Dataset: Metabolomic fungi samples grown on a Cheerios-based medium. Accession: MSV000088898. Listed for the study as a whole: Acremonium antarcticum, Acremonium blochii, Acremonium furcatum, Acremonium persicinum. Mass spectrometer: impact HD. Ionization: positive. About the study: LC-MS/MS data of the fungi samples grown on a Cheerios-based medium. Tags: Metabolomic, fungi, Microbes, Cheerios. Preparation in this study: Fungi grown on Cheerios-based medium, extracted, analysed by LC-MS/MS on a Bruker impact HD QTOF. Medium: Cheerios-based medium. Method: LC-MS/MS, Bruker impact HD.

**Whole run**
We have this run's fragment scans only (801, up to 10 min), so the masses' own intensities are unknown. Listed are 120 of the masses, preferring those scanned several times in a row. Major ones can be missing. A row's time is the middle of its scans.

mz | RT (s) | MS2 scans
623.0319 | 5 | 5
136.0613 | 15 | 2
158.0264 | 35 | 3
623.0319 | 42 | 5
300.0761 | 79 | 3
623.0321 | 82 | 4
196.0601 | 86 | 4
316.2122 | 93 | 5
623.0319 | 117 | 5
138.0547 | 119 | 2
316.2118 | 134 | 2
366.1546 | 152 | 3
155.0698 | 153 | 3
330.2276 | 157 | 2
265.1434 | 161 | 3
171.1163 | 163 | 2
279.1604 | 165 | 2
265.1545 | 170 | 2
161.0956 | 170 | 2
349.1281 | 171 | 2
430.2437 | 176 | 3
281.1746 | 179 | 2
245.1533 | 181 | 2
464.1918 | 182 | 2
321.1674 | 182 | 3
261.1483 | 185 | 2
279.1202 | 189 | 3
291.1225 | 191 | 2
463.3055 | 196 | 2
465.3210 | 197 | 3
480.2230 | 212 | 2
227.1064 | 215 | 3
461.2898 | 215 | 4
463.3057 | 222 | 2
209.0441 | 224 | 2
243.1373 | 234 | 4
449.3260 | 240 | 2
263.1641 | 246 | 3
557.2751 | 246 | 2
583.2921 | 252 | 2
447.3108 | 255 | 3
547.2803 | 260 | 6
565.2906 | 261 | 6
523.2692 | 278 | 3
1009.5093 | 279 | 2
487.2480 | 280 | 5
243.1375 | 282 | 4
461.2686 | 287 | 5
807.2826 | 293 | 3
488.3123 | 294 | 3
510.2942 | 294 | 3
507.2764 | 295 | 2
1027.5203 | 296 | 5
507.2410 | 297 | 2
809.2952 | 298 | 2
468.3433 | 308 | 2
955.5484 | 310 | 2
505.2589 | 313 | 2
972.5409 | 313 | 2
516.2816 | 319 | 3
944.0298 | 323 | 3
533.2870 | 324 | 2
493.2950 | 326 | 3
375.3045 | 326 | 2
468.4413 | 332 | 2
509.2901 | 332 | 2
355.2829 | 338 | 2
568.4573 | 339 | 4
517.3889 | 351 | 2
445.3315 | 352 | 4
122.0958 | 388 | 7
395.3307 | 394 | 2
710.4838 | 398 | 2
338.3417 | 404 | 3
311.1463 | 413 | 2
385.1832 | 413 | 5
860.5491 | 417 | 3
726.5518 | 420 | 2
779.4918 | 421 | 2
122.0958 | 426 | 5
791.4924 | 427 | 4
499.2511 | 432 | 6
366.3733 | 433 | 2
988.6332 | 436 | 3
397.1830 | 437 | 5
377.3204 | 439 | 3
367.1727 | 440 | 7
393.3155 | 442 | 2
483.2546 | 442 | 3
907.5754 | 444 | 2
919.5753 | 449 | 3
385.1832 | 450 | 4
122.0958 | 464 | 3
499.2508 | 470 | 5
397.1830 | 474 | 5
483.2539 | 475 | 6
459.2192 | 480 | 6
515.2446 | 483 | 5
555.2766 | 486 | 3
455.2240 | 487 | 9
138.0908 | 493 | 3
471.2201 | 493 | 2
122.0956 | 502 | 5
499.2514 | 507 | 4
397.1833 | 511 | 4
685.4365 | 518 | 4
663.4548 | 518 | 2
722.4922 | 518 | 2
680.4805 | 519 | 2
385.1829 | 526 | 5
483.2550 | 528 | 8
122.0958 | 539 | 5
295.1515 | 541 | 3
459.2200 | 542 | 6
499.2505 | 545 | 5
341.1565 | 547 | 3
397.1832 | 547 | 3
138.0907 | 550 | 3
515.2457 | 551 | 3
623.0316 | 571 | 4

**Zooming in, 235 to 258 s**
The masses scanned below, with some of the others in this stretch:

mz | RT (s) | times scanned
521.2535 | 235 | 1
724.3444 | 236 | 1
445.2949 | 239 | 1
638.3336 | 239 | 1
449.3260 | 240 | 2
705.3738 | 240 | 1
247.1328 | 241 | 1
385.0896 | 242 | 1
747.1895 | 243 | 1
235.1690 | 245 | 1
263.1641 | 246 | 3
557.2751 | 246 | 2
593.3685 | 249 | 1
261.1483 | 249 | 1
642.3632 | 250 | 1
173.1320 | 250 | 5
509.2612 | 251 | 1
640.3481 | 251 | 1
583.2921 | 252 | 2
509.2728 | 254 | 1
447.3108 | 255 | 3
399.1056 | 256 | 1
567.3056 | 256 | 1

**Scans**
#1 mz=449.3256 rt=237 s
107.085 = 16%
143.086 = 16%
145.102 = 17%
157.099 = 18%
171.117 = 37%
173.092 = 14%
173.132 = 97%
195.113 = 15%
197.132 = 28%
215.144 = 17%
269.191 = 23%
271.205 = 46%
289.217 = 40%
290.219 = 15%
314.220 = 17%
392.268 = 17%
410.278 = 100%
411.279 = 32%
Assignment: Tentative composition C27H45O5+.

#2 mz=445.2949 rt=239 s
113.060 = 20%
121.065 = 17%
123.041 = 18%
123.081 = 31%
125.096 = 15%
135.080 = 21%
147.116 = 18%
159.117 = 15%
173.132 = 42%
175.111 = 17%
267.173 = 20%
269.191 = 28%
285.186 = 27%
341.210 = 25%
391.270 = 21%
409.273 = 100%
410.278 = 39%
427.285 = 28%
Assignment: The ion is C27H41O5+.
Peaks: 113.060 = C6H9O2+; 121.065 = C8H9O+; 125.096 = C8H13O+; 135.080 = C9H11O+; 147.116 = C11H15+; 159.117 = C12H15+; 175.111 = C12H15O+; 267.173 = C19H23O+; 269.191 = C19H25O+; 285.186 = C19H25O2+; 341.210 = C22H29O3+; 409.273 = C27H37O3+ (2 H2O lost); 427.285 = C27H39O4+ (H2O lost)

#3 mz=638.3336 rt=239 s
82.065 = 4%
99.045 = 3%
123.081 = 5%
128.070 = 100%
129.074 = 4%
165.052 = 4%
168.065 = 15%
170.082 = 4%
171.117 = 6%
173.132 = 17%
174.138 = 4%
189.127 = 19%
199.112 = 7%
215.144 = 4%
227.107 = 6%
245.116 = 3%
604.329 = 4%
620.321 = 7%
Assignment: By mass alone: 171.117 C13H15+. Formula: undetermined. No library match.

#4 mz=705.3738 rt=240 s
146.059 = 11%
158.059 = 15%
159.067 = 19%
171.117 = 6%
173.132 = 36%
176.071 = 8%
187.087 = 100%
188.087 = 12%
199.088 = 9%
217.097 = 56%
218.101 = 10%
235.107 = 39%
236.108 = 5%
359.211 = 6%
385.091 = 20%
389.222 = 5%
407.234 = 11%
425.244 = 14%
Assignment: By mass alone: 171.117 C13H15+. Formula: undetermined. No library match.

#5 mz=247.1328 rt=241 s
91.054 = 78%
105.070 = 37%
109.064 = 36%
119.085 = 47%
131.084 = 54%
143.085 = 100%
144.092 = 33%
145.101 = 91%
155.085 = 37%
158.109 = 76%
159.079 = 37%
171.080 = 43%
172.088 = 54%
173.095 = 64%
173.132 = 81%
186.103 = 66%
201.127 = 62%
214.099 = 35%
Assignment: The ion is C15H19O3+.
Peaks: 91.054 = C7H7+; 105.070 = C8H9+; 109.064 = C7H9O+; 119.085 = C9H11+; 131.084 = C10H11+; 143.085 = C11H11+; 145.101 = C11H13+; 155.085 = C12H11+ (C3H8O3 lost); 159.079 = C11H11O+ (C4H8O2 lost); 171.080 = C12H11O+ (C3H8O2 lost); 173.095 = C12H13O+ (C3H6O2 lost); 201.127 = C14H17O+ (CH2O2 lost)

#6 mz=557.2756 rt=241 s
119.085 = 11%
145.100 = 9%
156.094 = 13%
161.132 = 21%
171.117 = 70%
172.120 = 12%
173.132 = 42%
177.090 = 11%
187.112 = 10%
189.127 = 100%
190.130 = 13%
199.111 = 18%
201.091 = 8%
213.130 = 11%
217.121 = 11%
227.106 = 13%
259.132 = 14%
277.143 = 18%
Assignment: Tentative composition C31H41O9+.
Peaks: 119.085 = C9H11+; 145.100 = C11H13+; 161.132 = C12H17+; 171.117 = C13H15+; 177.090 = C11H13O2+; 187.112 = C13H15O+; 189.127 = C13H17O+; 199.111 = C14H15O+; 201.091 = C13H13O2+; 217.121 = C14H17O2+; 227.106 = C15H15O2+; 259.132 = C16H19O3+; 277.143 = C16H21O4+

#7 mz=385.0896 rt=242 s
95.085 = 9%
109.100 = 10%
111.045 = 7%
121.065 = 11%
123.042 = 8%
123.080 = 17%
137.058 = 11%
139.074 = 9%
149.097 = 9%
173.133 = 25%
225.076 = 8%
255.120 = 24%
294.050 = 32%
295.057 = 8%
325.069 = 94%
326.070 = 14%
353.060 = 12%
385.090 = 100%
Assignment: [M+Na]+ of C18H18O8; best candidate, uncertain: methyl asterrate, COC(=O)c1cc(O)cc(OC)c1Oc1cc(C)cc(O)c1C(=O)OC. Likely class: Benzene and substituted derivatives.
Structure candidates for C18H18O8 [M+Na]+, most likely first: 0.52 methyl asterrate, COC(=O)c1cc(O)cc(OC)c1Oc1cc(C)cc(O)c1C(=O)OC; 0.03 Pestalotether E, COC(=O)c1cc(OC)cc(Oc2cc(C)cc(O)c2C(=O)OC)c1O; 0.45 something else
Peaks: 95.085 = C7H11+; 109.100 = C8H13+; 111.045 = C6H7O2+; 121.065 = C8H9O+; 137.058 = C6H10NaO2+; 225.076 = C11H13O5+; 353.060 = C17H14NaO7+ (CH4O lost); 385.090 = C18H18NaO8+ precursor

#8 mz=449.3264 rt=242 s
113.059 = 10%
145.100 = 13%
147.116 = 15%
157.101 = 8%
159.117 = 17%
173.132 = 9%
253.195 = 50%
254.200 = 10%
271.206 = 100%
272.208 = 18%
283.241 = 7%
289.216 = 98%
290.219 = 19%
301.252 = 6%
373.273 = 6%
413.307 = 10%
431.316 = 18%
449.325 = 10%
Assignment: Likely formula C27H44O5 ([M+H]+, ion C27H45O5+). Likely class: Steroids and steroid derivatives.
Peaks: 113.059 = C6H9O2+; 145.100 = C11H13+; 147.116 = C11H15+; 157.101 = C12H13+; 159.117 = C12H15+; 271.206 = C19H27O+; 283.241 = C21H31+; 289.216 = C19H29O2+; 301.252 = C21H33O+; 373.273 = C24H37O3+ (C3H8O2 lost); 413.307 = C27H41O3+ (2 H2O lost); 431.316 = C27H43O4+ (H2O lost); 449.325 = C27H45O5+ precursor

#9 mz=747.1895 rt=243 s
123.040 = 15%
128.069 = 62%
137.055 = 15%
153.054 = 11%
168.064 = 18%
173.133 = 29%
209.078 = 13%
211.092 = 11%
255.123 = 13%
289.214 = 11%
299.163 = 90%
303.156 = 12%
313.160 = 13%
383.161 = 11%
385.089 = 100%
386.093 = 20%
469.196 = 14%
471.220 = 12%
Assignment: Appears at about the same time as scan 7, and the two masses fit one molecule, C18H18O8, as [M+Na]+ there and [2M+Na]+ here. That would make the ion C36H36NaO16+.
Peaks: 153.054 = C8H9O3+; 209.078 = C9H14NaO4+; 211.092 = C9H16NaO4+; 255.123 = C13H19O5+

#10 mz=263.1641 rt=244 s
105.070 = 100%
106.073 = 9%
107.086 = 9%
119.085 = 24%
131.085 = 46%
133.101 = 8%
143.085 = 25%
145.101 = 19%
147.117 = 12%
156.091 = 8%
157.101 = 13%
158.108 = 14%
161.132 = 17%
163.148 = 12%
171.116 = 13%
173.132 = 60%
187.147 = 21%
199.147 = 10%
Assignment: The ion is C16H23O3+.
Peaks: 105.070 = C8H9+; 107.086 = C8H11+; 119.085 = C9H11+; 131.085 = C10H11+; 133.101 = C10H13+; 143.085 = C11H11+; 145.101 = C11H13+; 147.117 = C11H15+; 157.101 = C12H13+; 161.132 = C12H17+; 163.148 = C12H19+; 171.116 = C13H15+ (C3H8O3 lost); 187.147 = C14H19+ (C2H4O3 lost); 199.147 = C15H19+ (CH2O2 + H2O lost)

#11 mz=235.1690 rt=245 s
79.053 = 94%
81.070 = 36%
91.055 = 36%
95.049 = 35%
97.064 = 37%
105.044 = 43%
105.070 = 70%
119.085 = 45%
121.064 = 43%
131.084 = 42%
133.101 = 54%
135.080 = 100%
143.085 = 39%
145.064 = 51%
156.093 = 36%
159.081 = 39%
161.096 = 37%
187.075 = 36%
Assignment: The ion is C15H23O2+.
Peaks: 79.053 = C6H7+; 81.070 = C6H9+; 91.055 = C7H7+; 95.049 = C6H7O+; 97.064 = C6H9O+; 105.070 = C8H9+; 119.085 = C9H11+; 121.064 = C8H9O+; 133.101 = C10H13+; 135.080 = C9H11O+; 161.096 = C11H13O+ (C4H10O lost)

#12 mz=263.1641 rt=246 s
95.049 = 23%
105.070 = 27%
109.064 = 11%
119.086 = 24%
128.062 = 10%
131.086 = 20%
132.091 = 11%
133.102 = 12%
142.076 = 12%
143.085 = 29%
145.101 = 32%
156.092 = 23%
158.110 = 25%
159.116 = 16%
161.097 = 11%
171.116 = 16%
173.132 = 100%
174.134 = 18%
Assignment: The ion is C16H23O3+.
Peaks: 95.049 = C6H7O+; 105.070 = C8H9+; 109.064 = C7H9O+; 119.086 = C9H11+; 131.086 = C10H11+; 143.085 = C11H11+; 145.101 = C11H13+; 159.116 = C12H15+; 171.116 = C13H15+ (C3H8O3 lost)

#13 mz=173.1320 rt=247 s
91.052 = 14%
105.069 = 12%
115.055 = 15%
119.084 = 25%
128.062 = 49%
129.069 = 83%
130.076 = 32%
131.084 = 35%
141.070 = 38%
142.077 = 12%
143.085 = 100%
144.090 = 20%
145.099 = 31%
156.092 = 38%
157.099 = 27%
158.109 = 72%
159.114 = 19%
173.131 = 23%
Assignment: The ion is C13H17+. A better scan would help confirm this.

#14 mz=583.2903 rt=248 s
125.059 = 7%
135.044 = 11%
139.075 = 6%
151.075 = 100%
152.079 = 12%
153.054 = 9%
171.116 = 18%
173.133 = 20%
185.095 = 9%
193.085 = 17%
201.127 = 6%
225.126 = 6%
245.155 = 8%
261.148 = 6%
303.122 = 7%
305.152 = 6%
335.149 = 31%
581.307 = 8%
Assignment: By mass alone: 171.116 C13H15+. Tentative formulas, best first: C33H43O9+ 0.29. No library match.

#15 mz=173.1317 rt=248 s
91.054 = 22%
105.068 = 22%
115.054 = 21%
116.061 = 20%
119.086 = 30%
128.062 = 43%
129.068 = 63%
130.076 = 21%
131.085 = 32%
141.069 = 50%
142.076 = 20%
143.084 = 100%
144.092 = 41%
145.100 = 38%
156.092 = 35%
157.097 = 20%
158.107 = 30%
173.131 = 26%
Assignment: The ion is C13H17+.

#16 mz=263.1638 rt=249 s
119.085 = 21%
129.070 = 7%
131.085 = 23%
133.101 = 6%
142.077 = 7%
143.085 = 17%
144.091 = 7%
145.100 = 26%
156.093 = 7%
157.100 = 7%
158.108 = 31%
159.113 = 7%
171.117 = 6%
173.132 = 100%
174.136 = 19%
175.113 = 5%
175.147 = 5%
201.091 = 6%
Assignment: The ion is C16H23O3+.
Peaks: 119.085 = C9H11+; 129.070 = C10H9+; 131.085 = C10H11+; 133.101 = C10H13+; 143.085 = C11H11+; 145.100 = C11H13+; 157.100 = C12H13+; 171.117 = C13H15+ (C3H8O3 lost); 175.113 = C12H15O+ (C4H8O2 lost); 175.147 = C13H19+ (C3H4O3 lost); 201.091 = C13H13O2+

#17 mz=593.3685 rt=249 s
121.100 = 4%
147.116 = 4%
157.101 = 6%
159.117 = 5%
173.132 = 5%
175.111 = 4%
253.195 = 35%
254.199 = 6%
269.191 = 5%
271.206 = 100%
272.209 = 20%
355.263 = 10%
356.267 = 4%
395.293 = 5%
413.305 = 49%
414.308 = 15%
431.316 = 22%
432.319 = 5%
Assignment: Tentatively CC1C2C(CC3C4CC=C5CC(O)CCC5(C)C4CCC32C)OC12CCC(C)(COC1OC(CO)C(O)C(O)C1O)O2 or a related isomer (C33H52O9, [M+H]+). Likely class: Steroids and steroid derivatives.
Peaks: 121.100 = C9H13+; 157.101 = C12H13+; 159.117 = C12H15+; 175.111 = C12H15O+; 253.195 = C19H25+; 269.191 = C19H25O+; 271.206 = C19H27O+; 355.263 = C24H35O2+; 395.293 = C27H39O2+; 413.305 = C27H41O3+; 431.316 = C27H43O4+

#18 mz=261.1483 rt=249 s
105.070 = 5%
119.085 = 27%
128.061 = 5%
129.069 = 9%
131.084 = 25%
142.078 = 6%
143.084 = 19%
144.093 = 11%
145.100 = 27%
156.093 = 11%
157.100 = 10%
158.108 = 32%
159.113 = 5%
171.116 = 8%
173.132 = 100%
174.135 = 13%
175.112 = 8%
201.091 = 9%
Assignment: The ion is C16H21O3+.
Peaks: 105.070 = C8H9+; 119.085 = C9H11+; 129.069 = C10H9+; 131.084 = C10H11+; 143.084 = C11H11+; 145.100 = C11H13+; 157.100 = C12H13+; 171.116 = C13H15+ (C3H6O3 lost); 175.112 = C12H15O+ (C4H6O2 lost); 201.091 = C13H13O2+ (C3H8O lost)

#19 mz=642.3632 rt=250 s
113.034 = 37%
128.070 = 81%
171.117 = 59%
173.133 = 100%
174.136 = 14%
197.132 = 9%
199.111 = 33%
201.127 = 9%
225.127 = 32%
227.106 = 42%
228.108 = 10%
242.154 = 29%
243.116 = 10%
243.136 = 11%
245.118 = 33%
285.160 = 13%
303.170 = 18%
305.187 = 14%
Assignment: By mass alone: 171.117 C13H15+, 113.034 C4H5N2O2+. Formula: undetermined. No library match.

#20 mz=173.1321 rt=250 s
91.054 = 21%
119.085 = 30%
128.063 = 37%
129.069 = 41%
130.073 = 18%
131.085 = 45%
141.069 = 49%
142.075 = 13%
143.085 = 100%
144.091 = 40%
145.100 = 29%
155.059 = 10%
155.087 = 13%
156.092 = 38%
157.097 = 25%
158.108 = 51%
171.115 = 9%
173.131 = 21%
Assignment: The ion is C13H17+.
Peaks: 91.054 = C7H7+ (C6H10 lost); 119.085 = C9H11+ (C4H6 lost); 129.069 = C10H9+ (C3H8 lost); 131.085 = C10H11+ (C3H6 lost); 143.085 = C11H11+ (C2H6 lost); 145.100 = C11H13+ (C2H4 lost)

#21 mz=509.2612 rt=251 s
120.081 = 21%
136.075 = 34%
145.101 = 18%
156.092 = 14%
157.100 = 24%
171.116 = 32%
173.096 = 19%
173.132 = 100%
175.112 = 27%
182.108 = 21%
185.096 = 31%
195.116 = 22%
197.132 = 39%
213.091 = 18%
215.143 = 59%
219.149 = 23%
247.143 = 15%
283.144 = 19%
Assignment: By mass alone: 145.101 C11H13+, 120.081 C8H10N+. Possible markers: 120.081 (phenylalanine immonium). Formula: undetermined. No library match.

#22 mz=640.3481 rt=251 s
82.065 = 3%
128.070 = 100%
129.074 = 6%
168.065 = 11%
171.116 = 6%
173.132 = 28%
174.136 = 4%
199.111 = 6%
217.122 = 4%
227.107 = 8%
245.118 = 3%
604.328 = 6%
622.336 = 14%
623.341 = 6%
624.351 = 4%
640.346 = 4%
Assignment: Neutral losses: H2O to 622.336. Tentative formulas, best first: C36H50NO9+ 0.76; C37H54NO4S2+ 0.11. If C36H50NO9+: assigned product ions: 622.336 C36H48NO8+, 604.328 C36H46NO7+, 227.107 C15H15O2+, 199.111 C14H15O+, 171.116 C13H15+, 168.065 C8H10NO3+, 128.070 C6H10NO2+. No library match.

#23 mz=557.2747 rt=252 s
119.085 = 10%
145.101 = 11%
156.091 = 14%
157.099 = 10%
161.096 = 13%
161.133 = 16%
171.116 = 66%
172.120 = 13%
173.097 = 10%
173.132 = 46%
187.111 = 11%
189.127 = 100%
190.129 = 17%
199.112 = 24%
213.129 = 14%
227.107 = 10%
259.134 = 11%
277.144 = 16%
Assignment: Tentative composition C31H41O9+.
Peaks: 119.085 = C9H11+; 145.101 = C11H13+; 161.096 = C11H13O+; 161.133 = C12H17+; 171.116 = C13H15+; 173.097 = C12H13O+; 187.111 = C13H15O+; 189.127 = C13H17O+; 199.112 = C14H15O+; 213.129 = C15H17O+; 227.107 = C15H15O2+; 259.134 = C16H19O3+; 277.144 = C16H21O4+

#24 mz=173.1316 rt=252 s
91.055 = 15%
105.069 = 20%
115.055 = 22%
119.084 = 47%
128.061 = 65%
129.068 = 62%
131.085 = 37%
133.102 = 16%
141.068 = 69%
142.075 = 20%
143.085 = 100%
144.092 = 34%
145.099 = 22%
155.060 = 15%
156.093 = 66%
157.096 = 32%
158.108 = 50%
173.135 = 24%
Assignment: The ion is C13H17+.
Peaks: 91.055 = C7H7+ (C6H10 lost); 105.069 = C8H9+ (C5H8 lost); 115.055 = C9H7+ (C4H10 lost); 129.068 = C10H9+ (C3H8 lost); 131.085 = C10H11+ (C3H6 lost); 133.102 = C10H13+ (C3H4 lost); 143.085 = C11H11+ (C2H6 lost)

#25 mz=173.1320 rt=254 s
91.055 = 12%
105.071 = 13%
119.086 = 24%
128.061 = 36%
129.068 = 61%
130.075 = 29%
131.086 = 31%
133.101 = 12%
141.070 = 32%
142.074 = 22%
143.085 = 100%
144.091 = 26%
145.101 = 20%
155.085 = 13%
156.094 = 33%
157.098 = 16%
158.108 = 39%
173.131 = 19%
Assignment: The ion is C13H17+.

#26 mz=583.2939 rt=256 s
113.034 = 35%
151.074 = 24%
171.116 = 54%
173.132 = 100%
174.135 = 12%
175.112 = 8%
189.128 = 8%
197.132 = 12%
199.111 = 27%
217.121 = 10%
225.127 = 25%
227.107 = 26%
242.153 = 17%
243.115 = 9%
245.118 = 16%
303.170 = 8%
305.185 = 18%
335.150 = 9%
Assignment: By mass alone: 171.116 C13H15+. Formula: undetermined. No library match.

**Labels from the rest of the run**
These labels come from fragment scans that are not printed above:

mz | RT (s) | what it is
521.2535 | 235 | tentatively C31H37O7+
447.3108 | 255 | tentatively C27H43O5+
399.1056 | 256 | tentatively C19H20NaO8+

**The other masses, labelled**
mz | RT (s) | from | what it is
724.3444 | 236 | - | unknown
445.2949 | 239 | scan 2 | C27H41O5+
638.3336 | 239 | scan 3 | unknown
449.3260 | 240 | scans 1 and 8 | probably C27H44O5 [M+H]+
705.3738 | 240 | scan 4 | unknown
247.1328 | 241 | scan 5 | C15H19O3+
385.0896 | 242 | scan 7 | tentatively methyl asterrate, C18H18O8 [M+Na]+
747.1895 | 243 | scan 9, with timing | probably [2M+Na]+ of the molecule that gives 385.0896 (tentatively methyl asterrate)
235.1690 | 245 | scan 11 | C15H23O2+
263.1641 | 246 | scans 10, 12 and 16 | C16H23O3+
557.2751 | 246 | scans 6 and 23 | tentatively C31H41O9+
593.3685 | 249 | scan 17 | tentatively CC1C2C(CC3C4CC=C5CC(O)CCC5(C)C4CCC32C)OC12CCC(C)(COC1OC(CO)C(O)C(O)C1O)O2 or an isomer, C33H52O9 [M+H]+
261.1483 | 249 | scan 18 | C16H21O3+
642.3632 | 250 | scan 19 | unknown
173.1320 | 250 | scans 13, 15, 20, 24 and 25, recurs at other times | probably C13H17+ (perhaps background, or a peak's tail)
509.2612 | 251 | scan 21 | unknown
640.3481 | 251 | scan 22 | unknown
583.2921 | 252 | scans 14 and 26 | unknown
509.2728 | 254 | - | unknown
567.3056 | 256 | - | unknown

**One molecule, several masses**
- At 242 s, 2 masses probably come from one molecule, tentatively methyl asterrate (C18H18O8): 385.0896 [M+Na]+ and 747.1895 [2M+Na]+.